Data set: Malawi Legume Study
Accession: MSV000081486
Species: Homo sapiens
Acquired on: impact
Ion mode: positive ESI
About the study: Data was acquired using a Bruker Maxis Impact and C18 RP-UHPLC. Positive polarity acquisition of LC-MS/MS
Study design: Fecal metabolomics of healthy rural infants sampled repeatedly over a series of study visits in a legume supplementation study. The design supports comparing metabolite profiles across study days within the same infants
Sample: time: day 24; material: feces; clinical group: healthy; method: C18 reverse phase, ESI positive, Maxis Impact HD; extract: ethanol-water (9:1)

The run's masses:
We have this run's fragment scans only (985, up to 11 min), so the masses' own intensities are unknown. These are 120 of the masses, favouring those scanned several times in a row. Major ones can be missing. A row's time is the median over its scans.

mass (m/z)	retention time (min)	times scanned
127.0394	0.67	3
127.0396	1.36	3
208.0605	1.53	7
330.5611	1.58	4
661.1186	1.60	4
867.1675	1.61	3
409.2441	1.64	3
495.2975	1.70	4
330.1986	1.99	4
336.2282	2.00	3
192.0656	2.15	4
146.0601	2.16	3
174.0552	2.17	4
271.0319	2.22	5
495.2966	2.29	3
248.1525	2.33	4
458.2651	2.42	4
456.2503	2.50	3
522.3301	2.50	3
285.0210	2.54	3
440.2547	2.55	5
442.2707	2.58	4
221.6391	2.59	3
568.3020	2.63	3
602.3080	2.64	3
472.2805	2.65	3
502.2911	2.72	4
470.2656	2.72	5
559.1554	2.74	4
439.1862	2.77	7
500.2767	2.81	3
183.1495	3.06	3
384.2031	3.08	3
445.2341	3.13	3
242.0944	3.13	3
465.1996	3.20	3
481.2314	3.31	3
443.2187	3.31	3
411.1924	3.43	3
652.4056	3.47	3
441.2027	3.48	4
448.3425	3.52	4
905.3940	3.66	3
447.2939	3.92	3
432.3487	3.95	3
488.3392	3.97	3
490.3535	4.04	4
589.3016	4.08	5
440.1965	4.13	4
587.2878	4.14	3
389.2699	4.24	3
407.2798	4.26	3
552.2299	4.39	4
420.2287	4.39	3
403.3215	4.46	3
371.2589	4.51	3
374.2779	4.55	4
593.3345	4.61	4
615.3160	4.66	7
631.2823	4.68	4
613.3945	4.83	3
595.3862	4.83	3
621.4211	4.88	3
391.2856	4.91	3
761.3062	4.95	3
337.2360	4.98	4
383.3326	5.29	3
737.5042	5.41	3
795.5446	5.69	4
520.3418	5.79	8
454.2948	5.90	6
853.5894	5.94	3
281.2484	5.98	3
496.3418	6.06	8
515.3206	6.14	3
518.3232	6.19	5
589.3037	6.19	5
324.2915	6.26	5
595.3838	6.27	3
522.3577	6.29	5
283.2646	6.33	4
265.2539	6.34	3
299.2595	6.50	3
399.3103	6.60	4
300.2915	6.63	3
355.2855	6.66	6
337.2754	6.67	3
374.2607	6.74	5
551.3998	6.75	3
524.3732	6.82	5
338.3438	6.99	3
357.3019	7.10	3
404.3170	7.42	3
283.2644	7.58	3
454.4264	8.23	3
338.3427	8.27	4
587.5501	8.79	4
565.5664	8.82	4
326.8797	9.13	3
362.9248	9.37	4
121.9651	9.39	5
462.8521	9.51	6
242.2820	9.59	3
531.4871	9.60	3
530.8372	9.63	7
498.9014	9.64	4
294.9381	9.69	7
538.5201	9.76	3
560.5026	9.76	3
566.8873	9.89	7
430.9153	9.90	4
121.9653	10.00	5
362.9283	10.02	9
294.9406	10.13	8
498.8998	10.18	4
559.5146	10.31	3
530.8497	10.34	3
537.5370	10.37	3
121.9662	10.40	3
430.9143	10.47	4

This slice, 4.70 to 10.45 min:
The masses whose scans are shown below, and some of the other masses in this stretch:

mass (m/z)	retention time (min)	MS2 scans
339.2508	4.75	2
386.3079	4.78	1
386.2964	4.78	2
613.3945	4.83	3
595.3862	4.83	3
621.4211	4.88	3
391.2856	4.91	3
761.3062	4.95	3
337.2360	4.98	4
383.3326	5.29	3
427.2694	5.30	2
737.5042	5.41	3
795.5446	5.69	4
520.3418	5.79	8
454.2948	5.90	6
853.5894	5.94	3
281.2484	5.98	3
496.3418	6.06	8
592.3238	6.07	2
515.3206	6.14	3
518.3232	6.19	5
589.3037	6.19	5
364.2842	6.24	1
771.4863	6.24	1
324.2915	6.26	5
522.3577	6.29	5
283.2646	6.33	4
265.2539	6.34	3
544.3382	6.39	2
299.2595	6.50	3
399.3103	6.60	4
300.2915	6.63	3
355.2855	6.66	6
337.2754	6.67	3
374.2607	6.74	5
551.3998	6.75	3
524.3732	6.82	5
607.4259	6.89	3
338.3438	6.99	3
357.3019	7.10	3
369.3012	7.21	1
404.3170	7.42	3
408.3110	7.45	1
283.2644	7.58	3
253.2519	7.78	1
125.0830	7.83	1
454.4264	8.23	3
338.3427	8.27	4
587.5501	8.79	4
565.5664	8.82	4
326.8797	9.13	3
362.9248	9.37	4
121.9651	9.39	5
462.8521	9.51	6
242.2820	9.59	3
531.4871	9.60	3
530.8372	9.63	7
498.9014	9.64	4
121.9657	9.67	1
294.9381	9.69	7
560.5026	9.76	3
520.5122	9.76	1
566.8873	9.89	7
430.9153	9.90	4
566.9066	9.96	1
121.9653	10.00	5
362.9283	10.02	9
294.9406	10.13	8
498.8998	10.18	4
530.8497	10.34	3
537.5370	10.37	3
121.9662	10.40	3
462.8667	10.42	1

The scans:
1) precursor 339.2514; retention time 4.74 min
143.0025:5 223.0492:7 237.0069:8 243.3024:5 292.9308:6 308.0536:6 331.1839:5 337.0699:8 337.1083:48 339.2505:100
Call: Ion formula probably C18H36NaO4+. This scan alone may not settle the call.

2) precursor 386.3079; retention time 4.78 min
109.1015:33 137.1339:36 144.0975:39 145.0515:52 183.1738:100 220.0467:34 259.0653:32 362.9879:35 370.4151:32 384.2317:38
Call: Fragments with one fitting formula: 109.1015 C8H13+. No confident formula. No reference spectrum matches.

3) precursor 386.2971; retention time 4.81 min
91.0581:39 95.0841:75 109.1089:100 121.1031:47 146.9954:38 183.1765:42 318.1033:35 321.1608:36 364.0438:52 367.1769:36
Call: No confident formula. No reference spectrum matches.

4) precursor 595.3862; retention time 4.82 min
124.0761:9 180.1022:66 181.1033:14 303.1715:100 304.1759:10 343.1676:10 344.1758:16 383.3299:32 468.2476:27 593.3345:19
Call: Composition C33H55O9+; not identified further. This scan alone may not settle the call. Much of the strong signal is not assigned to this ion.

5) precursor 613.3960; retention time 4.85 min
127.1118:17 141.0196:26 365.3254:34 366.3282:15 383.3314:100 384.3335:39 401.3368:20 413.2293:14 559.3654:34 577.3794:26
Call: Ion C33H57O10+, likely [M+H]+ of C33H56O10; structure open. (p = 0.75). Likely class: Steroids and steroid derivatives.
Candidates for C33H56O10 [M+H]+, with the chance of each: cholestane-3,7,12,25-tetrol-3-glucuronide, CC(CCCC(C)(C)O)C1CCC2C3C(O)CC4CC(OC5OC(C(=O)O)C(O)C(O)C5O)CCC4(C)C3CC(O)C12C (0.39) | CC(C)CC(CC(C)C1CCC2C3C(O)CC4CC(O)CCC4(C)C3CC(O)C12C)OC1OC(C(=O)O)C(O)C(O)C1O (0.04) | other (0.57)
Assigned peaks: 559.3654 C33H51O7+ | 383.3314 C27H43O+ | 141.0196 C6H5O4+ | 127.1118 C8H15O+

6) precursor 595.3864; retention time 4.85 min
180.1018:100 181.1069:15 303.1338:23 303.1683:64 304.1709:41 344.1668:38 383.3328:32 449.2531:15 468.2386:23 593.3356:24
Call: Ion formula probably C33H55O9+. This scan alone may not settle the call. Much of the strong signal is not assigned to this ion.

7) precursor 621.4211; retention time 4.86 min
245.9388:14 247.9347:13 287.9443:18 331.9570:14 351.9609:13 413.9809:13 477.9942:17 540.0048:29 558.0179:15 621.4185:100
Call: Composition C30H62NaO11+; not identified further. Another ion of the same compound would help confirm this. Much of the strong signal is not assigned to this ion.

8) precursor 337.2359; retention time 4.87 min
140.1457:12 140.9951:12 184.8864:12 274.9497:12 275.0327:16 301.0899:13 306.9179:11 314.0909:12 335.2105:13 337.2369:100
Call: Ion formula probably C20H33O4+. This scan alone may not settle the call.

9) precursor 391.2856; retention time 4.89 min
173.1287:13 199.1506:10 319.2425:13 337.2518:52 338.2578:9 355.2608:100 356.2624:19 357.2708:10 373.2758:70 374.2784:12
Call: [M+H]+ of C24H38O4; a weak lead is 3a,7k-chenodeoxy-cholic-acid, CC(CCC(=O)O)C1CCC2C3C(=O)CC4CC(O)CCC4(C)C3CCC12C or something close to it. (p = 0.65). Likely class: Steroids and steroid derivatives.
Candidates, with the chance of each: 3a,7k-chenodeoxy-cholic-acid, CC(CCC(=O)O)C1CCC2C3C(=O)CC4CC(O)CCC4(C)C3CCC12C as [M+H]+ (0.29) | 3beta-Hydroxy-11-oxo-5beta-cholan-24-oic Acid, CC(CCC(=O)O)C1CCC2C3CCC4CC(O)CCC4(C)C3C(=O)CC12C as [M+H]+ (0.09) | CC(CCC(=O)O)C1CCC2C3CC(=O)C4CC(O)CCC4(C)C3CCC12C as [M+H]+ (0.08) | 6a,12a-Dihydroxylithocholic acid, CC(CCC(=O)O)C1CCC2C3CC(O)C4CC(O)CCC4(C)C3CC(O)C12C as [M+H-H2O]+ (0.05) | CC(CCC(=O)O)C1CCC2C3CCC4CCCCC4(C)C3C(=O)C(O)C12C as [M+H]+ (0.03) | other (0.46)
Assigned peaks: 373.2758 C24H37O3+ | 355.2608 C24H35O2+ | 337.2518 C24H33O+ | 319.2425 C24H31+

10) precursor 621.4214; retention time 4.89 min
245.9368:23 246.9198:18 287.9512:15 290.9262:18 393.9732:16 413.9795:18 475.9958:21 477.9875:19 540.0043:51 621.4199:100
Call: Ion formula probably C30H62NaO11+. Another ion of the same compound would help confirm this. Much of the strong signal is not assigned to this ion.

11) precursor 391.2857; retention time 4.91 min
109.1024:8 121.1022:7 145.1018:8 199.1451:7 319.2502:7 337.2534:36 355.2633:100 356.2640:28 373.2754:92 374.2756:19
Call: Likely cholic acid, CC(CCC(=O)O)C1CCC2C3C(O)CC4CC(O)CCC4(C)C3CC(O)C12C or a close isomer (C24H40O5, [M+H-H2O]+). (p = 0.73). Likely class: Steroids and steroid derivatives.
Candidates, with the chance of each: cholic acid, CC(CCC(=O)O)C1CCC2C3C(O)CC4CC(O)CCC4(C)C3CC(O)C12C as [M+H-H2O]+ (0.35) | CC(CCC(=O)O)C1CCC2C3CCC4CC(O)CCC4(C)C34OC4CC12C as [M+H]+ (0.04) | 3beta-Hydroxy-11-oxo-5beta-cholan-24-oic Acid, CC(CCC(=O)O)C1CCC2C3CCC4CC(O)CCC4(C)C3C(=O)CC12C as [M+H]+ (0.04) | CC(CCC(=O)O)C1CCC2C3C(O)CC4CC(O)CCC4(C)C3C(O)CC12C as [M+H-H2O]+ (0.04) | 3alpha,12alpha,15alpha-Trihydroxy-5beta-cholan-24-oic Acid, CC(CCC(=O)O)C1CC(O)C2C3CCC4CC(O)CCC4(C)C3CC(O)C12C as [M+H-H2O]+ (0.04) | other (0.49)
Assigned peaks: 373.2754 C24H37O3+ | 355.2633 C24H35O2+ | 337.2534 C24H33O+ | 145.1018 C11H13+ | 121.1022 C9H13+ | 109.1024 C8H13+

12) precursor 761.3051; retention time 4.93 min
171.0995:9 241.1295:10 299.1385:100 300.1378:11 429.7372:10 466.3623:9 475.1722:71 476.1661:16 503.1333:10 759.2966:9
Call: Ion formula probably C39H45N4O12+. (p = 0.56). Likely class: Tetrapyrroles and derivatives.
Assigned peaks: 476.1661 C22H26N3O9+ | 300.1378 C21H18NO+ | 299.1385 C17H19N2O3+

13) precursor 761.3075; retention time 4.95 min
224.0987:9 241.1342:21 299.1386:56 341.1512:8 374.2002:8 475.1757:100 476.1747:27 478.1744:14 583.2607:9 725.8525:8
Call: Ion C39H45N4O12+, likely [M+H]+ of C39H44N4O12; structure open. This scan alone may not settle the call. (p = 0.76).
Candidates for C39H44N4O12 [M+H]+, with the chance of each: Bilirubin glucuronide, C=CC1=C(C)C(=Cc2[nH]c(Cc3[nH]c(C=C4NC(=O)C(C)=C4C=C)c(C)c3CCC(=O)O)c(CCC(=O)OC3OC(C(=O)O)C(O)C(O)C3O)c2C)NC1=O (0.15) | mono(glucosyluronic acid)bilirubin, C=CC1=C(C)C(=Cc2[nH]c(Cc3[nH]c(C=C4NC(=O)C(C)=C4C=C)c(C)c3CCC(=O)OC3OC(C(=O)O)C(O)C(O)C3O)c(CCC(=O)O)c2C)NC1=O (0.09) | C=CC1=C(C)C(=Cc2[nH]c(Cc3[nH]c(C=C4NC(=O)C(C)=C4C=C)c(C)c3CCC(=O)O)c(CCC(=O)OC3C(O)OC(C(=O)O)C(O)C3O)c2C)NC1=O (0.04) | C=CC1=C(C)C(=CC2=NC(Cc3[nH]c(C=C4NC(=O)C(C)=C4C=C)c(C)c3CCC(=O)OC3OC(C(=O)O)C(O)C(O)C3O)C(CCC(=O)O)=C2C)NC1=O (0.03) | other (0.69)
Assigned peaks: 476.1747 C20H30NO12+ | 374.2002 C14H32NO10+ | 299.1386 C17H19N2O3+ | 241.1342 C15H17N2O+

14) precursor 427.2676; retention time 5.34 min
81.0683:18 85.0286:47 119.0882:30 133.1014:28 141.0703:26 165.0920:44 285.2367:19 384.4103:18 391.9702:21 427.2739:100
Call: Fragments with one fitting formula: 141.0703 C11H9+, 133.1014 C10H13+, 85.0286 C4H5O2+. No confident formula. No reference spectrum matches.

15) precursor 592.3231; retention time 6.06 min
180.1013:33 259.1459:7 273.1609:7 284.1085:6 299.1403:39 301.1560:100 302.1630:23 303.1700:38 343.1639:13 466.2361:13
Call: Tentative formulas, best first: C28H51NO10P+, score 0.12. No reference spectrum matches.

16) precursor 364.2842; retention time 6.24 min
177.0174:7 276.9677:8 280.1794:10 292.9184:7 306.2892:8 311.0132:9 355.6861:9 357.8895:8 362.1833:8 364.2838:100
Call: Composition C20H39NNaO3+; not identified further. Another ion of the same compound would help confirm this.

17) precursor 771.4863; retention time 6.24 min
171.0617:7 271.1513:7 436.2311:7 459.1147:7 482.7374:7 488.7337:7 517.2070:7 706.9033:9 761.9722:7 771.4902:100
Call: Ion formula probably C40H72N2O10P+. This scan alone may not settle the call.

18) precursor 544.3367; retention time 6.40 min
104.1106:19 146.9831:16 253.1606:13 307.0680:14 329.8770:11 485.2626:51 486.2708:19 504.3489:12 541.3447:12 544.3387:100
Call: Ion formula probably C26H52NNaO7P+.

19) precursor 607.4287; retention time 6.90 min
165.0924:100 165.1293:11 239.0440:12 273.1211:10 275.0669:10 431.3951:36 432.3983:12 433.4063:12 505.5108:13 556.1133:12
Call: Mass differences fit C6H8O6 to 431.3951. Fragments with one fitting formula: 165.0924 C10H13O2+. No confident formula. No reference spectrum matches.

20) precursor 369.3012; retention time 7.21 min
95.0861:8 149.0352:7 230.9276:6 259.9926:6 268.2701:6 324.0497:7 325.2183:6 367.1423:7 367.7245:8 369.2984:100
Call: Ion formula probably C22H41O4+. This scan alone may not settle the call.

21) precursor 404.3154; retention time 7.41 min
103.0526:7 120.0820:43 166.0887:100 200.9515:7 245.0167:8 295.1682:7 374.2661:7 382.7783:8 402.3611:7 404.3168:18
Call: Composition C25H42NO3+; not identified further. Much of the strong signal is not assigned to this ion.

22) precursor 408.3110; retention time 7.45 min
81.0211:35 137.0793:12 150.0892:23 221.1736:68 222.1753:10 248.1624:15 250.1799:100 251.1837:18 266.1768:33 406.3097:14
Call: Ion formula probably C24H42NO4+. (p = 0.84).
Assigned peaks: 266.1768 C15H24NO3+ | 250.1799 C15H24NO2+ | 221.1736 C11H25O4+

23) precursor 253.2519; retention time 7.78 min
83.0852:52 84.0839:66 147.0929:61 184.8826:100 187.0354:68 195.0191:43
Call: Ion formula probably C17H33O+. This scan alone may not settle the call. Much of the strong signal is not assigned to this ion.

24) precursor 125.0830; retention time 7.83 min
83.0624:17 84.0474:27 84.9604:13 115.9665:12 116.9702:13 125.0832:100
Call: Ion formula probably C5H9N4+. This scan alone may not settle the call.

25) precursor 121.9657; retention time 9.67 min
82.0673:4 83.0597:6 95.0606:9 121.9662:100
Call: Reads as inorganic or metal-containing ion. This scan alone may not settle the call. (p = 0.60)

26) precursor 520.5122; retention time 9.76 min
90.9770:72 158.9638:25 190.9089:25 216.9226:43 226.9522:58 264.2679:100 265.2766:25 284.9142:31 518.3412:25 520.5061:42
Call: Composition C34H66NO2+; not identified further. This scan alone may not settle the call. Much of the strong signal is not assigned to this ion.

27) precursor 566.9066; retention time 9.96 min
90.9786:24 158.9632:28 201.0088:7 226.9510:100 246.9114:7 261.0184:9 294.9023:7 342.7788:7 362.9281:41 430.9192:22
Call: Reads as inorganic or metal-containing ion. This scan alone may not settle the call. (p = 0.65)

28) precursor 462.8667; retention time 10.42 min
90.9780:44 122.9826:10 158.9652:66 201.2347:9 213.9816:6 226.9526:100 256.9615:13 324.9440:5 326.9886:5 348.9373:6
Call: Reads as inorganic or metal-containing ion. (p = 0.80)

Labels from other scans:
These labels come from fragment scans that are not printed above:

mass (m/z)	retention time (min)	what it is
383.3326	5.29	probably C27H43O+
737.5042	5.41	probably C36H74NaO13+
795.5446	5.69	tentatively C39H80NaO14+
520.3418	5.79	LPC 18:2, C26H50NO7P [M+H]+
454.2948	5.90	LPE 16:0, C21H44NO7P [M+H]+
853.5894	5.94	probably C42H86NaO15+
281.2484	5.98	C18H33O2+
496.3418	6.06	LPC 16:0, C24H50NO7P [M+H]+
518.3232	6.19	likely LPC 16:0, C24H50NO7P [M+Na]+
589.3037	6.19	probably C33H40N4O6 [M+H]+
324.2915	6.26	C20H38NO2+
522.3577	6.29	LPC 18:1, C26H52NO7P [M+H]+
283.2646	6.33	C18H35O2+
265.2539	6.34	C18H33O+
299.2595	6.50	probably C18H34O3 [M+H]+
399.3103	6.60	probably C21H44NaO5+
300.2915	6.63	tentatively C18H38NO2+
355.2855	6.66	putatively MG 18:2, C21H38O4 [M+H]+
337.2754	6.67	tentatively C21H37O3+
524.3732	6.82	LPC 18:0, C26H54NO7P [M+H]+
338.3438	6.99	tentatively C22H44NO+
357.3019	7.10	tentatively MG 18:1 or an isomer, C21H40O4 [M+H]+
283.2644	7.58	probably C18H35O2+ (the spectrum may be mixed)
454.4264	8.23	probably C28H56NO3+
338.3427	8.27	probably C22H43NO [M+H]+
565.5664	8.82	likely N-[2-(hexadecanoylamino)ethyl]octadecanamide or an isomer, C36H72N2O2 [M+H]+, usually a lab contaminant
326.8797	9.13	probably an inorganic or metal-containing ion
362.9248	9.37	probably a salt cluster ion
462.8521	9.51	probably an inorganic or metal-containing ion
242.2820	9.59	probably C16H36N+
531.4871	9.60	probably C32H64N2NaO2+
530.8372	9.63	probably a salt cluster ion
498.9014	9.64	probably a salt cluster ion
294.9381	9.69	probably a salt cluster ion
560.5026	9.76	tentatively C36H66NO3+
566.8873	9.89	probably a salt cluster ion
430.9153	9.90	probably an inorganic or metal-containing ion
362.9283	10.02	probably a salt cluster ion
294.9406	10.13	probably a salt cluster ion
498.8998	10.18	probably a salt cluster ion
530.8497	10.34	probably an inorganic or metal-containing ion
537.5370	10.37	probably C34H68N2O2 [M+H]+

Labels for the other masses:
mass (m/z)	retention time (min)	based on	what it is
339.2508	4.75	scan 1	tentatively C18H36NaO4+
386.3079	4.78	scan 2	not assigned
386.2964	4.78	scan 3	not assigned
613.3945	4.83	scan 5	probably C33H56O10 [M+H]+
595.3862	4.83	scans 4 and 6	probably C33H55O9+ (the spectrum may be mixed)
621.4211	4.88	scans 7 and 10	probably C30H62NaO11+ (the spectrum may be mixed)
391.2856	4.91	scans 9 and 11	likely cholic acid or an isomer, C24H40O5 [M+H-H2O]+
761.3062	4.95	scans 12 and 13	probably C39H44N4O12 [M+H]+
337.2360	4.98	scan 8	tentatively C20H33O4+
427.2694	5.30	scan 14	not assigned
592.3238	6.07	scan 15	not assigned
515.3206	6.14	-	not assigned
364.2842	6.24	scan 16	probably C20H39NNaO3+
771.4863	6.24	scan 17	tentatively C40H72N2O10P+
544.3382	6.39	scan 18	tentatively C26H52NNaO7P+
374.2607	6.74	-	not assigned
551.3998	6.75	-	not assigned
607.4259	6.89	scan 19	not assigned
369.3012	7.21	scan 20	tentatively C22H41O4+
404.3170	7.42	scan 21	probably C25H42NO3+ (the spectrum may be mixed)
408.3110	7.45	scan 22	tentatively C24H42NO4+
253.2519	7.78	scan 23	tentatively C17H33O+ (the spectrum may be mixed)
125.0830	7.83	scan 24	tentatively C5H9N4+
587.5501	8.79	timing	probably [M+Na]+ of the molecule that gives 565.5664 (likely N-[2-(hexadecanoylamino)ethyl]octadecanamide or an isomer), usually a lab contaminant
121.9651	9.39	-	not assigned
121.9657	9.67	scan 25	probably an inorganic or metal-containing ion
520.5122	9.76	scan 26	probably C34H66NO2+ (the spectrum may be mixed)
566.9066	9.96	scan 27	probably an inorganic or metal-containing ion
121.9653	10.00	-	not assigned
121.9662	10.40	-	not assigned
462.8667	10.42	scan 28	probably an inorganic or metal-containing ion

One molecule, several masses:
- At 8.82 min, 2 masses probably come from one molecule, likely N-[2-(hexadecanoylamino)ethyl]octadecanamide or an isomer (C36H72N2O2), usually a lab contaminant: 565.5664 [M+H]+ and 587.5501 [M+Na]+.